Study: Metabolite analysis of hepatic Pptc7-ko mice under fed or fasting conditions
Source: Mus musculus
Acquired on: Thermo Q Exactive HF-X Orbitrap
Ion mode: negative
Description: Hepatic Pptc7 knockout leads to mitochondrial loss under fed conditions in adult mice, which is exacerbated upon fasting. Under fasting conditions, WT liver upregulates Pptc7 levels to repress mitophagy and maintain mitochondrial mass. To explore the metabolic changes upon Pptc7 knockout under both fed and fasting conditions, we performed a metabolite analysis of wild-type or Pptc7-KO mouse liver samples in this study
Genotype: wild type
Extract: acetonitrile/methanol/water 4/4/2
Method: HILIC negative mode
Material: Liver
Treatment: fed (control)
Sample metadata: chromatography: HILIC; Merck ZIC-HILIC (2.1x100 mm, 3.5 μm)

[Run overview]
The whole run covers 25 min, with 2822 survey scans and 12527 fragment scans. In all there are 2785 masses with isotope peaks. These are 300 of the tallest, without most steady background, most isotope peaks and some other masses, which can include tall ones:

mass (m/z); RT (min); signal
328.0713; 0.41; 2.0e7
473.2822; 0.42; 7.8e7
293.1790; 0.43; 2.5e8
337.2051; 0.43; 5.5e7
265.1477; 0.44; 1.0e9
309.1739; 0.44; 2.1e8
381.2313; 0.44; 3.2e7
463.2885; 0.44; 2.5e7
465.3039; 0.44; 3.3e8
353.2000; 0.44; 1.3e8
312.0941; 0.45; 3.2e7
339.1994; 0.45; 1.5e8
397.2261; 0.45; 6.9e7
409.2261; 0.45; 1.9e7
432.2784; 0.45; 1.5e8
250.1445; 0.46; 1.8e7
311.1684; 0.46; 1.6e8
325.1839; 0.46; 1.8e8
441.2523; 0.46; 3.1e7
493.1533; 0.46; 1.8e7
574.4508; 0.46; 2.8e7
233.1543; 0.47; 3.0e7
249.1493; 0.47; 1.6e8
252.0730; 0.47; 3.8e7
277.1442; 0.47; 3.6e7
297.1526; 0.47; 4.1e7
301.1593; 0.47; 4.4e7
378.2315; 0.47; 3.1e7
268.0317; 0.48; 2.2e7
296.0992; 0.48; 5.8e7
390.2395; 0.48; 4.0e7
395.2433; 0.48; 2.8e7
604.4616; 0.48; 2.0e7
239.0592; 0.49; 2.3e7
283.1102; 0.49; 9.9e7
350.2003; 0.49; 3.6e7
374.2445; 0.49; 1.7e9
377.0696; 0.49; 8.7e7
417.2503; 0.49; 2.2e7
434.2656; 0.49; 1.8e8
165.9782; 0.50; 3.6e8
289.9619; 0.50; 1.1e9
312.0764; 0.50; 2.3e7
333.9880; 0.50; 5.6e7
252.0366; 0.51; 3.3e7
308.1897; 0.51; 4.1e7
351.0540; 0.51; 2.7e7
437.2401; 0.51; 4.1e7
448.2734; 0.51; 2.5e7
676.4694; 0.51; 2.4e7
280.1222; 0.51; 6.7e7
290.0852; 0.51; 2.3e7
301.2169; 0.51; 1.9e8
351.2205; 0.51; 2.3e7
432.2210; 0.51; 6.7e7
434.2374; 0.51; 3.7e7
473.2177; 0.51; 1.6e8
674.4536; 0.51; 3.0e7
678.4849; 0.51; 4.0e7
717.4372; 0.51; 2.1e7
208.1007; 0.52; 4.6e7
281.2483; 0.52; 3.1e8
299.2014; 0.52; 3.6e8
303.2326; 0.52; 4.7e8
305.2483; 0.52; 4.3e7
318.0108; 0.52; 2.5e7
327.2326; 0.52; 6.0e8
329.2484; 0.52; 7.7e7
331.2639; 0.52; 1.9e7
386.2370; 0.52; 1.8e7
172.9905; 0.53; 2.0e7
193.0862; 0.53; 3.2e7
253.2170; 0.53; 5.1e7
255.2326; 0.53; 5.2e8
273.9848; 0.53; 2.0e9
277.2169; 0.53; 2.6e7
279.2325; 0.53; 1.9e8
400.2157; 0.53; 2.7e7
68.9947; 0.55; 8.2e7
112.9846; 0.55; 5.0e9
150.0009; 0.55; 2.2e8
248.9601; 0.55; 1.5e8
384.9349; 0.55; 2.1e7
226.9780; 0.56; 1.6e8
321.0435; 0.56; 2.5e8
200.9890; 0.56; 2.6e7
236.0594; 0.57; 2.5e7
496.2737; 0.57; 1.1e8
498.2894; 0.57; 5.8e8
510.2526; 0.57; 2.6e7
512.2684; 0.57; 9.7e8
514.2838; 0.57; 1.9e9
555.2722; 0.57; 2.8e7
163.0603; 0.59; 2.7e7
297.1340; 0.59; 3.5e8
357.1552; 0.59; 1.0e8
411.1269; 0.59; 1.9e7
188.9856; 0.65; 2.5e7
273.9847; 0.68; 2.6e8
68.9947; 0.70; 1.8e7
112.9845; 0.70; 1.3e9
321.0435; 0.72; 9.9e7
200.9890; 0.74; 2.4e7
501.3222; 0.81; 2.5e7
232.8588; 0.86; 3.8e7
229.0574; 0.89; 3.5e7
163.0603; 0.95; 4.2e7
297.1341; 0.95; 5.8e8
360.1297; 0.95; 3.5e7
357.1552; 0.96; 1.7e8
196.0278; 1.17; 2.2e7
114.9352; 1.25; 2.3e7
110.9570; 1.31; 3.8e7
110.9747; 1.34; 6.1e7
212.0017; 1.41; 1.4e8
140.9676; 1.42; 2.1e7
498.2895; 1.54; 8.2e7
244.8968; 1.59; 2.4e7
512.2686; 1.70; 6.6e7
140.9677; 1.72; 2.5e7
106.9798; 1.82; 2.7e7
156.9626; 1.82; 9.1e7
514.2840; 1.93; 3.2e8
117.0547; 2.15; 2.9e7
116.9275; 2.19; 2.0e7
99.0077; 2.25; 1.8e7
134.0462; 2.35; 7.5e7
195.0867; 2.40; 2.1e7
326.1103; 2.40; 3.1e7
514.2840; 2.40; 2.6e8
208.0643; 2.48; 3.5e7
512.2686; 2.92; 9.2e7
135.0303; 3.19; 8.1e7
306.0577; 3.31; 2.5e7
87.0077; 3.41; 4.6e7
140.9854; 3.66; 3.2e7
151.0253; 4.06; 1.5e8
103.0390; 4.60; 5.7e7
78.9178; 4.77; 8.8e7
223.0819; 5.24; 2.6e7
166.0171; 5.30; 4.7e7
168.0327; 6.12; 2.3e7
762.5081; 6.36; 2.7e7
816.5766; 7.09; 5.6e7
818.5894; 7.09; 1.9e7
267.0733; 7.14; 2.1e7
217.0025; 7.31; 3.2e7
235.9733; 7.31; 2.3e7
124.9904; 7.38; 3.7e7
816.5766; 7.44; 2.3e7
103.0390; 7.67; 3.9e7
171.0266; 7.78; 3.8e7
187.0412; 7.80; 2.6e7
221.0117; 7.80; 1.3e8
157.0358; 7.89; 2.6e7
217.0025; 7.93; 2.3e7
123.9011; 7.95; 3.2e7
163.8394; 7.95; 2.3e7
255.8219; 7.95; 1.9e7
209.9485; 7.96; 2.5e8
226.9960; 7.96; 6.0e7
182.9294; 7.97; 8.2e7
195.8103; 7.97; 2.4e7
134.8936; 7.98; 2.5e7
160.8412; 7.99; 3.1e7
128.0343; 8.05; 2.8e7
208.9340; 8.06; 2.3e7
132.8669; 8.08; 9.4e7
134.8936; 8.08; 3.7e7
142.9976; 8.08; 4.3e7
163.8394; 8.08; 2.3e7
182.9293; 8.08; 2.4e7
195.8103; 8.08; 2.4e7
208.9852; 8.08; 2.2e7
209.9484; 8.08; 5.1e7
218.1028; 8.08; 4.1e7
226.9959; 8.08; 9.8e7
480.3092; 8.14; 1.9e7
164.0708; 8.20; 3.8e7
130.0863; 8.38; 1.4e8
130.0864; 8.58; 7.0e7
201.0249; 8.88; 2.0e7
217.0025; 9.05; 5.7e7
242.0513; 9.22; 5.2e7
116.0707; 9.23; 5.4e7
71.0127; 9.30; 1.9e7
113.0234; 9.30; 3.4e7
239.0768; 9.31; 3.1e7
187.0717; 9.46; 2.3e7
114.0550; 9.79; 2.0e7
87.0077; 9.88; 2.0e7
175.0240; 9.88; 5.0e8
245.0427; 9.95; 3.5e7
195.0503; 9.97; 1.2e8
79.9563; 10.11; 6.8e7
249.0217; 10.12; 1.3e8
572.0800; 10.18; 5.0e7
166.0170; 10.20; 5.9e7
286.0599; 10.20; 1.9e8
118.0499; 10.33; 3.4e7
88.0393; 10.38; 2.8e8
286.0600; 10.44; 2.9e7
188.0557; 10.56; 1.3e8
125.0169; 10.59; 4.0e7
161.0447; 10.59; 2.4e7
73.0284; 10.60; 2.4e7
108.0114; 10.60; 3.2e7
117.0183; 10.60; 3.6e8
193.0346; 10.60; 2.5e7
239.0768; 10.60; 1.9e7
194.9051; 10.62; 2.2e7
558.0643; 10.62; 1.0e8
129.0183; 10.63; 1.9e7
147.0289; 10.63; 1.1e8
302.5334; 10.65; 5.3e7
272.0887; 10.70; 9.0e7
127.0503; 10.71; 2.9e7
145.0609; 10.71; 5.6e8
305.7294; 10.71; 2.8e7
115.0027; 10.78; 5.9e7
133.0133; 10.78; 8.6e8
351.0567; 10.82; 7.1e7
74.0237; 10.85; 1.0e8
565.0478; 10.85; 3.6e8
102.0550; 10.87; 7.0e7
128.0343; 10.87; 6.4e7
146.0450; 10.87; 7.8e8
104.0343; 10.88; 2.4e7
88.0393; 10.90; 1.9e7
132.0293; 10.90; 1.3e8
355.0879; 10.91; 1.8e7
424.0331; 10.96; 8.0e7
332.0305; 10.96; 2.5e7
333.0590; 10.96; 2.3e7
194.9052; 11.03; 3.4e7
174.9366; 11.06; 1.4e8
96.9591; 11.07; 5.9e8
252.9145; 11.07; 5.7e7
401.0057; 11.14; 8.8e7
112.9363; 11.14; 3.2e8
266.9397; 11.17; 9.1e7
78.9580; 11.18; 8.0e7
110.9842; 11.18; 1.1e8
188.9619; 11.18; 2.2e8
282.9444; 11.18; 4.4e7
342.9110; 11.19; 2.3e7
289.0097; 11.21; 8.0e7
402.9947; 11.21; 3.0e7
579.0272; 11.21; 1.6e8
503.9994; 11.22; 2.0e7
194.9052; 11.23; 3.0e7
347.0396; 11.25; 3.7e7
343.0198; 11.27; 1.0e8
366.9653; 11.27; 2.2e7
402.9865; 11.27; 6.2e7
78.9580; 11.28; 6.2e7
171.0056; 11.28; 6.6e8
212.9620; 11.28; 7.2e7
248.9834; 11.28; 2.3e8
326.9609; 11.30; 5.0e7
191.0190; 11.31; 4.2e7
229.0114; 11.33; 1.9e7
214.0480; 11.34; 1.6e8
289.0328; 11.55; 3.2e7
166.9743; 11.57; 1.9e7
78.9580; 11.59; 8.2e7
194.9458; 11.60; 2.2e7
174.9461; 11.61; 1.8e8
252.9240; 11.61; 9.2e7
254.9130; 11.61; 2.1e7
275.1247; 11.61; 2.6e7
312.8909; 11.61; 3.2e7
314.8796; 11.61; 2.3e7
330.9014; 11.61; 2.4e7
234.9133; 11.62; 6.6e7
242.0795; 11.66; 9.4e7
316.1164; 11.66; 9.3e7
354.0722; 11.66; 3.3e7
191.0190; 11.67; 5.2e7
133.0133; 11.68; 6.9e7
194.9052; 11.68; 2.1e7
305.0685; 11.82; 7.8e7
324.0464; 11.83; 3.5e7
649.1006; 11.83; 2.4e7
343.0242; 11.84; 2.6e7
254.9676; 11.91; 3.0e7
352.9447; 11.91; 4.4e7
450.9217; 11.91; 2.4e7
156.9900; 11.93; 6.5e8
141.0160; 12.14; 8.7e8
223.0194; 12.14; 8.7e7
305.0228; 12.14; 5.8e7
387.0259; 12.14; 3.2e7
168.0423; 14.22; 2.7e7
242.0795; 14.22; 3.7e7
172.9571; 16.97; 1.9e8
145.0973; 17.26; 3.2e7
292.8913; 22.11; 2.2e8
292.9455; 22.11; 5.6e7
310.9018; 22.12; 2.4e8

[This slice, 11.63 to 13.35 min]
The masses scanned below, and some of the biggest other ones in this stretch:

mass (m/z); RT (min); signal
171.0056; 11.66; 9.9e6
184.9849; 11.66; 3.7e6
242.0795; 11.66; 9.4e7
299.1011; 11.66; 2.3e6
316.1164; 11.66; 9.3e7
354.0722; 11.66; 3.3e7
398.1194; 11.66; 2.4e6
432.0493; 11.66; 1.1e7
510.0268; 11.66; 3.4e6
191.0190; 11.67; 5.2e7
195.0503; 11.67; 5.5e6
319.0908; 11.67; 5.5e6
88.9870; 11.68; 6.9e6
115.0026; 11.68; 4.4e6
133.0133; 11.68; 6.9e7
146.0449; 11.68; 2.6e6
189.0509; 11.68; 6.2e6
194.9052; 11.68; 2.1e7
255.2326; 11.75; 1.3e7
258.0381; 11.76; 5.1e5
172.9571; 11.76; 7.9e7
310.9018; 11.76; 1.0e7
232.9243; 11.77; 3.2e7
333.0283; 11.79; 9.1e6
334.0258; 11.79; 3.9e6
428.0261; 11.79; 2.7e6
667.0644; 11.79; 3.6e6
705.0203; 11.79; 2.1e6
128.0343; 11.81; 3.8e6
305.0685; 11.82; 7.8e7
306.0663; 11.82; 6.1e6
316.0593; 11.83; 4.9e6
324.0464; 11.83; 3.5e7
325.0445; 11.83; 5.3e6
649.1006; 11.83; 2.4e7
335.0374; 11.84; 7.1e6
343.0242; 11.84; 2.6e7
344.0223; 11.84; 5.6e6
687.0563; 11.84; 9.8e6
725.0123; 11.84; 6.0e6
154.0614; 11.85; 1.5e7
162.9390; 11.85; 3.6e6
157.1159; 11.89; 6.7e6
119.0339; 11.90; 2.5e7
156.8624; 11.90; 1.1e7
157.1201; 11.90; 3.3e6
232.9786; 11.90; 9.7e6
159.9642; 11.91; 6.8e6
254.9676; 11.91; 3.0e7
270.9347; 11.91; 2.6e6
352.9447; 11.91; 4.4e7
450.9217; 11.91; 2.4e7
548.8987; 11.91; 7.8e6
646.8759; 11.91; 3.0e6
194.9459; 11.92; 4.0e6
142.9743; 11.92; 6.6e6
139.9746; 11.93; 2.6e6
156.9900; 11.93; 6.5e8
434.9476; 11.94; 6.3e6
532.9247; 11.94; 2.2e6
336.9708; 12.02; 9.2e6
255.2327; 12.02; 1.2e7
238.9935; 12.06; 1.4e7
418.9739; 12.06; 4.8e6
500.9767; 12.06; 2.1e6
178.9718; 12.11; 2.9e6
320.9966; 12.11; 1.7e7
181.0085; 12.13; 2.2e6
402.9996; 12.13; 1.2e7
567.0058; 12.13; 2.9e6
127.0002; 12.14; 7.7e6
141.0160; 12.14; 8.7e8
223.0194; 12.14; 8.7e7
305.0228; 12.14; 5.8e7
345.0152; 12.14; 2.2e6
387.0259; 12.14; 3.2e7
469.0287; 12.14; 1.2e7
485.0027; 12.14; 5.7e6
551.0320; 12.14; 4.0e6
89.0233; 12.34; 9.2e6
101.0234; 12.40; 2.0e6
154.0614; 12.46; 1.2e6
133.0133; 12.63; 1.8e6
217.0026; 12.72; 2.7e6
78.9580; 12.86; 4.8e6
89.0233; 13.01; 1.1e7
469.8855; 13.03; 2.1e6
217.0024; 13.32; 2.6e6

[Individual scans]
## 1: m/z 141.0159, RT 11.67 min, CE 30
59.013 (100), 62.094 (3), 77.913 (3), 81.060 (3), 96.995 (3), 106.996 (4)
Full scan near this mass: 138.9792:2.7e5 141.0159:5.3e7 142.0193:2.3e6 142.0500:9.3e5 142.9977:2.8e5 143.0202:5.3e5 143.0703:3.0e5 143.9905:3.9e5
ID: Composition CH5N2O6-; not identified further. Possibly formed in the source. Much of the strong signal is not assigned to this ion.

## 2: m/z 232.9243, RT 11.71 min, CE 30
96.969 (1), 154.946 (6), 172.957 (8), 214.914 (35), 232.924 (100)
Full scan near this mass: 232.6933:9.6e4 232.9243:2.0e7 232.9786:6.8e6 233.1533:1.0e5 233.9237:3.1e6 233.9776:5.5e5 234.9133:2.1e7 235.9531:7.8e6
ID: Reads as inorganic or metal-containing ion. Estimated probability 0.80.

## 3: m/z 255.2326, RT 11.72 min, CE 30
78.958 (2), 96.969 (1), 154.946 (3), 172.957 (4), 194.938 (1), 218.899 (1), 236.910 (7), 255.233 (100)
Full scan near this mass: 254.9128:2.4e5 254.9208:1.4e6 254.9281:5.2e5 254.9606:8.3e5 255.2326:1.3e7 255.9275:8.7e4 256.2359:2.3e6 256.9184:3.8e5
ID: Tentative composition C16H31O2-.

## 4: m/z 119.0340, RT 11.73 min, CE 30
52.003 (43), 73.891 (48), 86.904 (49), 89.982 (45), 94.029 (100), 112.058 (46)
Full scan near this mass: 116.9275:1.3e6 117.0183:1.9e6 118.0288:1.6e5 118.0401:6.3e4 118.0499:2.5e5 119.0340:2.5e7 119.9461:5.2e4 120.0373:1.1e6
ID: Tentative composition C4H7O4-. This ion alone may not settle the call. Much of the strong signal is not assigned to this ion.

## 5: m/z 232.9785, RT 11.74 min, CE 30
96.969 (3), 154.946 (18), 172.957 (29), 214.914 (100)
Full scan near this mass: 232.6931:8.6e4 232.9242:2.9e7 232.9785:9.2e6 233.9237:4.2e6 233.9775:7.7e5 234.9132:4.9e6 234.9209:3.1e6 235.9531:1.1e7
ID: Reads as inorganic or metal-containing ion. Estimated probability 0.80. The spectrum may be mixed.

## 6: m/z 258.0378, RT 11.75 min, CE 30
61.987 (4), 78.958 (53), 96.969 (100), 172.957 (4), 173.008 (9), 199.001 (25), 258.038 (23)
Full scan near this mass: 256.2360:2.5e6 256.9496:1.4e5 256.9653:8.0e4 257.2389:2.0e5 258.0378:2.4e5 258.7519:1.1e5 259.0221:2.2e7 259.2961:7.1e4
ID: Ion C6H13NO8P-, likely [M-H]- of C6H14NO8P; structure open. Estimated probability 0.99.
Peaks: 78.958 O3P- (loss of C6H13NO5); 96.969 H2O4P- (loss of C6H11NO4); 199.001 C4H8O7P- (loss of C2H5NO); 258.038 C6H13NO8P- (precursor)
Candidates for C6H14NO8P [M-H]-, with the chance of each: Glucosamine 6-phosphate, NC1C(O)OC(COP(=O)(O)O)C(O)C1O (0.28); NC(C=O)C(O)C(O)C(O)COP(=O)(O)O (0.10); NC1OC(COP(=O)(O)O)C(O)C(O)C1O (0.05); something else (0.57)

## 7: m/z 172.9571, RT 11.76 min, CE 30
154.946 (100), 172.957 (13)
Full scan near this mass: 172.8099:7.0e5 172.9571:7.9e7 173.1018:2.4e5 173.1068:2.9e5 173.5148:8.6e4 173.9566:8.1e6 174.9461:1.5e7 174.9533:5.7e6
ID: Losses from the precursor: H2O to 154.946. Ranked ion formulas (unconfirmed): C5H2ClN2OS- 0.20. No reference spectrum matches.

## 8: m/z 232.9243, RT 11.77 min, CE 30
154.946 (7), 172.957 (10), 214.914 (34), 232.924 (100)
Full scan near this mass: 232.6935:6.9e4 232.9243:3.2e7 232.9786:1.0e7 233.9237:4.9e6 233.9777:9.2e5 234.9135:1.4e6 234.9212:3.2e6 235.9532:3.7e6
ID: Reads as inorganic or metal-containing ion. Estimated probability 0.80.

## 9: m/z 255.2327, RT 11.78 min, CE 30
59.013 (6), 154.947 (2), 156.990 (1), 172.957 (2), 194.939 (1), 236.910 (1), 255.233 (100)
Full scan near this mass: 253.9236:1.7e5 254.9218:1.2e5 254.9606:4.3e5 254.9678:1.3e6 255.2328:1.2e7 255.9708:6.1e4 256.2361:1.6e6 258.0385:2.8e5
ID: Ion C16H31O2-, likely [M-H]- of C16H32O2; structure open. Estimated probability 0.93.
Peaks: 59.013 C2H3O2- (loss of C14H28); 255.233 C16H31O2- (precursor)

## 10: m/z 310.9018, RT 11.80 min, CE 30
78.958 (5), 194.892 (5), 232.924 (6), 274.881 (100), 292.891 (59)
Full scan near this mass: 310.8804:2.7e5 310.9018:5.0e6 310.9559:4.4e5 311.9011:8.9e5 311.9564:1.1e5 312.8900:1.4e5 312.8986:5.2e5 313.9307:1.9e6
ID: Ranked ion formulas (unconfirmed): C5H5Cl2O9S- 0.08. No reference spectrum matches.

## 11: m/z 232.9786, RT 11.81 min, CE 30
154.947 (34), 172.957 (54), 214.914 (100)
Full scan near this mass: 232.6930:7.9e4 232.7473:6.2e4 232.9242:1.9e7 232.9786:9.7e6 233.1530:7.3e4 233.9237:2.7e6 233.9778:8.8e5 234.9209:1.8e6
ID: Reads as inorganic or metal-containing ion. Estimated probability 0.80. The spectrum may be mixed.

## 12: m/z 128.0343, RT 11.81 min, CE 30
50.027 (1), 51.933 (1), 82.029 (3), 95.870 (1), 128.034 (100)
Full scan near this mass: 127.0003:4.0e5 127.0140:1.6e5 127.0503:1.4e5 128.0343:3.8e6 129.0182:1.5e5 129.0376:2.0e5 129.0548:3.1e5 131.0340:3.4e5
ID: Composition C5H6NO3-; not identified further. Estimated probability 0.92.
Peaks: 82.029 C4H4NO- (loss of CH2O2); 128.034 C5H6NO3- (precursor)

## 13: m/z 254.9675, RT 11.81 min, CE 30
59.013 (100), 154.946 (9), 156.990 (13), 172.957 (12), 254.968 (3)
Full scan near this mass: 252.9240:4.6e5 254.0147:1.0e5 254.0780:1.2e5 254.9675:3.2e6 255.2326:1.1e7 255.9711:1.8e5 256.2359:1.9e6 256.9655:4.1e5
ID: Probably not a sample metabolite as such: salt cluster ion, C6H9O6K2-. Estimated probability 0.97. The spectrum may be mixed.

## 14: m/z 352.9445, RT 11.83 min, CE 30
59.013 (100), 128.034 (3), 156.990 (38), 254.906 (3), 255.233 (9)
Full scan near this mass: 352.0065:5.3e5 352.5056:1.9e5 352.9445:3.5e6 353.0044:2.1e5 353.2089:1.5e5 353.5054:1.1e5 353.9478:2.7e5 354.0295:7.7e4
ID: Probably not a sample metabolite as such: salt cluster ion, C6H12O10PK2-. Estimated probability 0.93.

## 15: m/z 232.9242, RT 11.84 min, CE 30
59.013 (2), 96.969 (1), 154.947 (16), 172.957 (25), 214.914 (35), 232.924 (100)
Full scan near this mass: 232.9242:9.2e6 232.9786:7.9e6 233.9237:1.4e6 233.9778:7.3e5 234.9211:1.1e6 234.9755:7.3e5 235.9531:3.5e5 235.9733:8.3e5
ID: Reads as inorganic or metal-containing ion. A better scan would help confirm this. Estimated probability 0.78.

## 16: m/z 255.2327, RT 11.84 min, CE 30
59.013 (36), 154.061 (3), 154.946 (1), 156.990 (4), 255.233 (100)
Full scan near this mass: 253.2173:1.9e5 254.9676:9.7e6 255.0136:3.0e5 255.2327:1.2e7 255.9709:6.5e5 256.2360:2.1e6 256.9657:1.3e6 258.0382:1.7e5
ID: Composition C16H31O2-; not identified further. Estimated probability 0.97.
Peaks: 59.013 C2H3O2- (loss of C14H28); 255.233 C16H31O2- (precursor)
Candidates for C16H32O2 [M-H]-, with the chance of each: tetradecan-2-yl acetate, CCCCCCCCCCCCC(C)OC(C)=O (0.11); Tetradecyl acetate, CCCCCCCCCCCCCCOC(C)=O (0.07); tetradecan-6-yl acetate, CCCCCCCCC(CCCCC)OC(C)=O (0.06); tetradecan-7-yl acetate, CCCCCCCC(CCCCCC)OC(C)=O (0.05); something else (0.71)

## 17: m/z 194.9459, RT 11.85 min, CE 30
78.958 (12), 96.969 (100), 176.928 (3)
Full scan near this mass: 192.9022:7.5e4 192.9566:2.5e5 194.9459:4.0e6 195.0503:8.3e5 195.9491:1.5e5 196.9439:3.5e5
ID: Reads as inorganic or metal-containing ion. A better scan would help confirm this. Estimated probability 0.78.

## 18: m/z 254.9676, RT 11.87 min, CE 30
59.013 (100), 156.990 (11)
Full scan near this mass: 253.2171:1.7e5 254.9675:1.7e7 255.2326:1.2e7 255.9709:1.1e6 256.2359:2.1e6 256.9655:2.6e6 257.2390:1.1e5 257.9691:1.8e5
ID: Probably not a sample metabolite as such: salt cluster ion, C6H9O6K2-. Estimated probability 0.97.

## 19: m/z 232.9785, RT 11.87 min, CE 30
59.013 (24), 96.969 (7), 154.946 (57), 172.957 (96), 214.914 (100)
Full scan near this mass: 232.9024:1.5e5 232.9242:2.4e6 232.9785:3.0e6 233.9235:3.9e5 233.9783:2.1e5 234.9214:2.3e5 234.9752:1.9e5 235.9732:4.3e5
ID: Reads as inorganic or metal-containing ion. Estimated probability 0.80.

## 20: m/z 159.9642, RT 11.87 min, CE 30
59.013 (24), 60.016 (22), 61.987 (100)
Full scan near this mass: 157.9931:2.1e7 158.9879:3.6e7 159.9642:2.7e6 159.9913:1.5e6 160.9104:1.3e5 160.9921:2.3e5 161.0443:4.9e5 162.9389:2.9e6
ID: Probably not a sample metabolite as such: salt cluster ion, C2H3NO5K-. Estimated probability 0.97.

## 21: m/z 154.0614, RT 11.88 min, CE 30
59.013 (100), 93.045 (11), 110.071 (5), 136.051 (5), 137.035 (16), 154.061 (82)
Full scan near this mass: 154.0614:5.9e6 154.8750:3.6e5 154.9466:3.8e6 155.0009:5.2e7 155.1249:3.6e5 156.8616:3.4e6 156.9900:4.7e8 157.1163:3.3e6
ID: Best structure, with high confidence: histidine, NC(Cc1c[nH]cn1)C(=O)O (C6H9N3O2, [M-H]-). Estimated probability 0.95.
Peaks: 59.013 C2H3O2- acetate or sugar cross-ring ion; 93.045 C5H5N2- (loss of CH3NO2); 110.071 C5H8N3- (loss of CO2); 136.051 C6H6N3O- (loss of H2O); 137.035 C6H5N2O2- (loss of NH3); 154.061 C6H8N3O2- (precursor)
Candidates for C6H9N3O2 [M-H]-, with the chance of each: histidine, NC(Cc1c[nH]cn1)C(=O)O (0.95); something else (0.05)

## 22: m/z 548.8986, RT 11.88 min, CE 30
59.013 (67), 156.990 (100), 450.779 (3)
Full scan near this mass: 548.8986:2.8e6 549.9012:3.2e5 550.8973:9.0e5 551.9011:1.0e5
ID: Probably not a sample metabolite as such: salt cluster ion, C6H8O14F6P2Na3-. Estimated probability 0.90.

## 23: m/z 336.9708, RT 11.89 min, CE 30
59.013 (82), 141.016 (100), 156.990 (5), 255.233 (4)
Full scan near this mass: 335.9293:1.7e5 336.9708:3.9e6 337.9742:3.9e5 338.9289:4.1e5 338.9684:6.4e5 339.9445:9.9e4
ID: Probably not a sample metabolite as such: salt cluster ion, C8H12O8NaK2-. Estimated probability 0.82.

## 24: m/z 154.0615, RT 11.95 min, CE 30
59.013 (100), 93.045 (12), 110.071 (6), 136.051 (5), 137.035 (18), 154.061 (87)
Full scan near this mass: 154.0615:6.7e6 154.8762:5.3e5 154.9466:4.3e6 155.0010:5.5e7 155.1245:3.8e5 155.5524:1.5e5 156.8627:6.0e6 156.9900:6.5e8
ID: Best structure, with high confidence: histidine, NC(Cc1c[nH]cn1)C(=O)O (C6H9N3O2, [M-H]-). Estimated probability 0.94.
Peaks: 59.013 C2H3O2- acetate or sugar cross-ring ion; 93.045 C5H5N2- (loss of CH3NO2); 110.071 C5H8N3- (loss of CO2); 136.051 C6H6N3O- (loss of H2O); 137.035 C6H5N2O2- (loss of NH3); 154.061 C6H8N3O2- (precursor)
Candidates for C6H9N3O2 [M-H]-, with the chance of each: histidine, NC(Cc1c[nH]cn1)C(=O)O (0.94); something else (0.06)

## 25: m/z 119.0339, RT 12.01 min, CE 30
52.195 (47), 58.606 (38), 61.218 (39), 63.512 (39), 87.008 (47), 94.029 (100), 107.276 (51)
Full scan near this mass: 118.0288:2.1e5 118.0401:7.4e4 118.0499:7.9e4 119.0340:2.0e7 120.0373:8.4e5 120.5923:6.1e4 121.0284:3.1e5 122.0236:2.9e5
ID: Tentative composition C4H7O4-. This ion alone may not settle the call. Much of the strong signal is not assigned to this ion.

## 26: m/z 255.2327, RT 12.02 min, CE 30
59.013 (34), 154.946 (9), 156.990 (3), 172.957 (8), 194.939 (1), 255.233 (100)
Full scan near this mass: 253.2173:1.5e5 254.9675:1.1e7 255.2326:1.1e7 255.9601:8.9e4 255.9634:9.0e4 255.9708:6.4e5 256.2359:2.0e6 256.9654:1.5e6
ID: Ion C16H31O2-, likely [M-H]- of C16H32O2; structure open. Estimated probability 0.92.
Peaks: 59.013 C2H3O2- (loss of C14H28); 255.233 C16H31O2- (precursor)

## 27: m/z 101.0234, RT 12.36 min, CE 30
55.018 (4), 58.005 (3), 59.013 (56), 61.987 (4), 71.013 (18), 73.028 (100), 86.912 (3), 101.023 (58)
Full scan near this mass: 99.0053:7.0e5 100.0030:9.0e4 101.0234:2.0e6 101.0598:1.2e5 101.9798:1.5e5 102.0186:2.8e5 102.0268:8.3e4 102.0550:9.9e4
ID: Composition C4H5O3-; not identified further. Estimated probability 0.91.
Peaks: 59.013 C2H3O2- (loss of C2H2O); 71.013 C3H3O2- (loss of CH2O); 73.028 C3H5O2- (loss of CO); 101.023 C4H5O3- (precursor)

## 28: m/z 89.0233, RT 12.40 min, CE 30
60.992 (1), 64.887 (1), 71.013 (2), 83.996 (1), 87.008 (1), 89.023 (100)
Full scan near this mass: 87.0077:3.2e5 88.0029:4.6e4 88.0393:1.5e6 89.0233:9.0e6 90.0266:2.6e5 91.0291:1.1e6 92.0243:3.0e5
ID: Formula only (level 4): C3H6O3, [M-H]-.
Peaks: 60.992 CHO3- (loss of C2H4); 71.013 C3H3O2- (loss of H2O); 89.023 C3H5O3- (precursor)

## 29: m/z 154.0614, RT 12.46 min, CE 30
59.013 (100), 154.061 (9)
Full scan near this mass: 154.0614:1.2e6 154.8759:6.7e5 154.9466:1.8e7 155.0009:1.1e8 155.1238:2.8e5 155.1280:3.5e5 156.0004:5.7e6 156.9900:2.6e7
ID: Best structure, with high confidence: histidine, NC(Cc1c[nH]cn1)C(=O)O (C6H9N3O2, [M-H]-). Estimated probability 0.95.
Peaks: 59.013 C2H3O2- acetate or sugar cross-ring ion; 154.061 C6H8N3O2- (precursor)
Candidates for C6H9N3O2 [M-H]-, with the chance of each: histidine, NC(Cc1c[nH]cn1)C(=O)O (0.95); something else (0.05)

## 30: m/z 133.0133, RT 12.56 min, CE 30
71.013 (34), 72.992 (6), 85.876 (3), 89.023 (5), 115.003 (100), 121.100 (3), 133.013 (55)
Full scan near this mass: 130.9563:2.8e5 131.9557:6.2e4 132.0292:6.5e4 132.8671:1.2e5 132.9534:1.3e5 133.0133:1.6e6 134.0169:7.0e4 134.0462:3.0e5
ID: Composition C4H5O5-; not identified further. Estimated probability 1.00.
Peaks: 71.013 C3H3O2- (loss of CH2O3); 72.992 C2HO3- (loss of C2H4O2); 89.023 C3H5O3- (loss of CO2); 115.003 C4H3O4- (loss of H2O); 133.013 C4H5O5- (precursor)

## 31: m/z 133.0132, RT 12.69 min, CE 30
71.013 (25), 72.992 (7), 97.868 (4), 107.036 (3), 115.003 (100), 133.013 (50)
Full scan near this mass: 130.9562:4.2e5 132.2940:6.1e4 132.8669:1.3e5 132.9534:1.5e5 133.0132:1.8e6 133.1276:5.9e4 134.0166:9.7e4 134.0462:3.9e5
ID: Composition C4H5O5-; not identified further. Estimated probability 0.92.
Peaks: 71.013 C3H3O2- (loss of CH2O3); 72.992 C2HO3- (loss of C2H4O2); 115.003 C4H3O4- (loss of H2O); 133.013 C4H5O5- (precursor)

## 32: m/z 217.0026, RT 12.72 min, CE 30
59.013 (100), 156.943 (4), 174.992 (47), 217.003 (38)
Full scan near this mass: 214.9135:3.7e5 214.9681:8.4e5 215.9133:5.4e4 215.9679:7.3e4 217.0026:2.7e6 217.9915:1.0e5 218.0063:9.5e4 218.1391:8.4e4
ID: Formula only (level 4): C4H12O6P2, [M-H]-.
Peaks: 59.013 C2H3O2- (loss of C2H8O4P2); 174.992 C2H9O5P2- (loss of C2H2O); 217.003 C4H11O6P2- (precursor)

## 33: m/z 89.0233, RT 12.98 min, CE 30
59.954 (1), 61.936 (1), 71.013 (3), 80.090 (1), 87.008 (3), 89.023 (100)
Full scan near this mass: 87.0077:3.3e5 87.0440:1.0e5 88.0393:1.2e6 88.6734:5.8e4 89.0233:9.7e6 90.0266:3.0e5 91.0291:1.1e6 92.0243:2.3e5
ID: Losses from the precursor: H2O to 71.013. Ranked ion formulas (unconfirmed): C3H5O3- 0.91. The first would be C3H6O3 as [M-H]-. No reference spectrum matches.

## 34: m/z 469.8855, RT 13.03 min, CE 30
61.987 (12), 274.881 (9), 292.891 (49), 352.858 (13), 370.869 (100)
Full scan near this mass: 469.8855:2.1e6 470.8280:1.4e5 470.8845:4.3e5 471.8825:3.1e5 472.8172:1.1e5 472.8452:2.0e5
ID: Reads as inorganic or metal-containing ion. Estimated probability 0.80.

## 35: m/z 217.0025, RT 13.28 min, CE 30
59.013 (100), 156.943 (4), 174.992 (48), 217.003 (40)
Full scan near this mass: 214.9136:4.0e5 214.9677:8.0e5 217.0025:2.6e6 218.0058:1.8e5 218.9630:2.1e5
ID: Losses from the precursor: C2H2O to 174.992. Ranked ion formulas (unconfirmed): C4H11O6P2- 0.47. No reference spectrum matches.

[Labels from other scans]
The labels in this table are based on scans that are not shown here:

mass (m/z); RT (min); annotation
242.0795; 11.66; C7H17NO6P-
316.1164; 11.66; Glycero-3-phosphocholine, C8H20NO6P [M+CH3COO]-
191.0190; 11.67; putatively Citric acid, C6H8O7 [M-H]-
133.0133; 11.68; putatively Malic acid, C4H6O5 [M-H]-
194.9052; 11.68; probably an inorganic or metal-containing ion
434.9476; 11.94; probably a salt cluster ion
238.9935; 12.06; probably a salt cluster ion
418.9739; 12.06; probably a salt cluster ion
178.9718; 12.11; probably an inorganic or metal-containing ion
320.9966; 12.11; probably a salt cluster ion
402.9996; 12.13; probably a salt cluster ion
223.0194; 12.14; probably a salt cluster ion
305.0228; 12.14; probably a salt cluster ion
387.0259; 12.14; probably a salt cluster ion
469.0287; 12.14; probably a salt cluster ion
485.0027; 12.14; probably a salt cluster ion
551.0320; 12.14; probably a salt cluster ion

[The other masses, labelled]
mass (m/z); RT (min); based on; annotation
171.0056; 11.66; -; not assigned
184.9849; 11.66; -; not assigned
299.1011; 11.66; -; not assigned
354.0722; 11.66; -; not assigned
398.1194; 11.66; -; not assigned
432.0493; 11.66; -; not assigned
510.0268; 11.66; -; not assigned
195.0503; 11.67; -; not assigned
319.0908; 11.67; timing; probably [M+NO3]- of the molecule that gives 316.1164 (Glycero-3-phosphocholine)
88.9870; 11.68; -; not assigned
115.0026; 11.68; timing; probably [M-H-H2O]- of the molecule that gives 133.0133 (putatively Malic acid)
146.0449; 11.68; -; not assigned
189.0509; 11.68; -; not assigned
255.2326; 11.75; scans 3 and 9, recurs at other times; probably C16H32O2 [M-H]- (perhaps background, or a peak's tail)
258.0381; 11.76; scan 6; probably C6H14NO8P [M-H]-
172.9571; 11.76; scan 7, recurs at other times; not assigned (perhaps background, or a peak's tail)
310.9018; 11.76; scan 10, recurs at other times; not assigned (perhaps background, or a peak's tail)
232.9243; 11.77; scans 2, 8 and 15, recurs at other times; probably an inorganic or metal-containing ion (perhaps background, or a peak's tail)
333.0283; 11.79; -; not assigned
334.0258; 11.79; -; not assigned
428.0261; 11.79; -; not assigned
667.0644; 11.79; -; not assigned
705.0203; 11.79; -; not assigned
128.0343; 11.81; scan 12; C5H6NO3-
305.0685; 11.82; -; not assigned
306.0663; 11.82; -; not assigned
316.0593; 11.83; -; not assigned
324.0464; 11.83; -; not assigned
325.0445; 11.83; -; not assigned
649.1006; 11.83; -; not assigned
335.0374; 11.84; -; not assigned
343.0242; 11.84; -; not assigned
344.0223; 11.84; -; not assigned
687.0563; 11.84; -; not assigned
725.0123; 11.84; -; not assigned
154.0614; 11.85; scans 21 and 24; histidine, C6H9N3O2 [M-H]-
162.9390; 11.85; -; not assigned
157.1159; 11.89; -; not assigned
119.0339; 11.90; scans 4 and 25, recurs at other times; tentatively C4H7O4- (the spectrum may be mixed) (perhaps background, or a peak's tail)
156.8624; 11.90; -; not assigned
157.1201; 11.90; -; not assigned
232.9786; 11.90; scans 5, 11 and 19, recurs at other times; probably an inorganic or metal-containing ion (perhaps background, or a peak's tail)
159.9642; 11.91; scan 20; probably a salt cluster ion
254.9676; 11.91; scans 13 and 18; probably a salt cluster ion
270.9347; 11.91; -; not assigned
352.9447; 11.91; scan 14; probably a salt cluster ion
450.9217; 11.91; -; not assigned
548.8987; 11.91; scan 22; probably a salt cluster ion
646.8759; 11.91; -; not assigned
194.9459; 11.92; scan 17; probably an inorganic or metal-containing ion
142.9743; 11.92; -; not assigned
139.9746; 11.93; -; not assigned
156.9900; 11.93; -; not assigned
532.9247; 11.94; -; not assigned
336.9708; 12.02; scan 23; probably a salt cluster ion
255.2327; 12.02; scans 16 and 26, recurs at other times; probably C16H32O2 [M-H]- (perhaps background, or a peak's tail)
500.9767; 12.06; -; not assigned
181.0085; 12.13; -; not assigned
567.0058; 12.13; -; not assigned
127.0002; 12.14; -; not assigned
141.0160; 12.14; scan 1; probably CH5N2O6- (the spectrum may be mixed)
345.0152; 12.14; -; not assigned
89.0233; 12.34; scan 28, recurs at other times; probably C3H6O3 [M-H]- (perhaps background, or a peak's tail)
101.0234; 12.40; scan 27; C4H5O3-
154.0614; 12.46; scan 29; histidine, C6H9N3O2 [M-H]-
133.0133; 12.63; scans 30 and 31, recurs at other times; C4H5O5- (perhaps background, or a peak's tail)
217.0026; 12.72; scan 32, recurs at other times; probably C4H12O6P2 [M-H]- (perhaps background, or a peak's tail)
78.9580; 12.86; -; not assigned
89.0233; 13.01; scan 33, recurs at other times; not assigned (perhaps background, or a peak's tail)
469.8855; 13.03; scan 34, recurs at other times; probably an inorganic or metal-containing ion (perhaps background, or a peak's tail)
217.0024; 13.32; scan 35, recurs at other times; not assigned (perhaps background, or a peak's tail)

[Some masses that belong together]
- At 11.66 min, 2 masses probably come from one molecule, Glycero-3-phosphocholine (C8H20NO6P): 316.1164 [M+CH3COO]- and 319.0908 [M+NO3]-.
- At 11.68 min, 2 masses probably come from one molecule, putatively Malic acid (C4H6O5): 133.0133 [M-H]- and 115.0026 [M-H-H2O]-.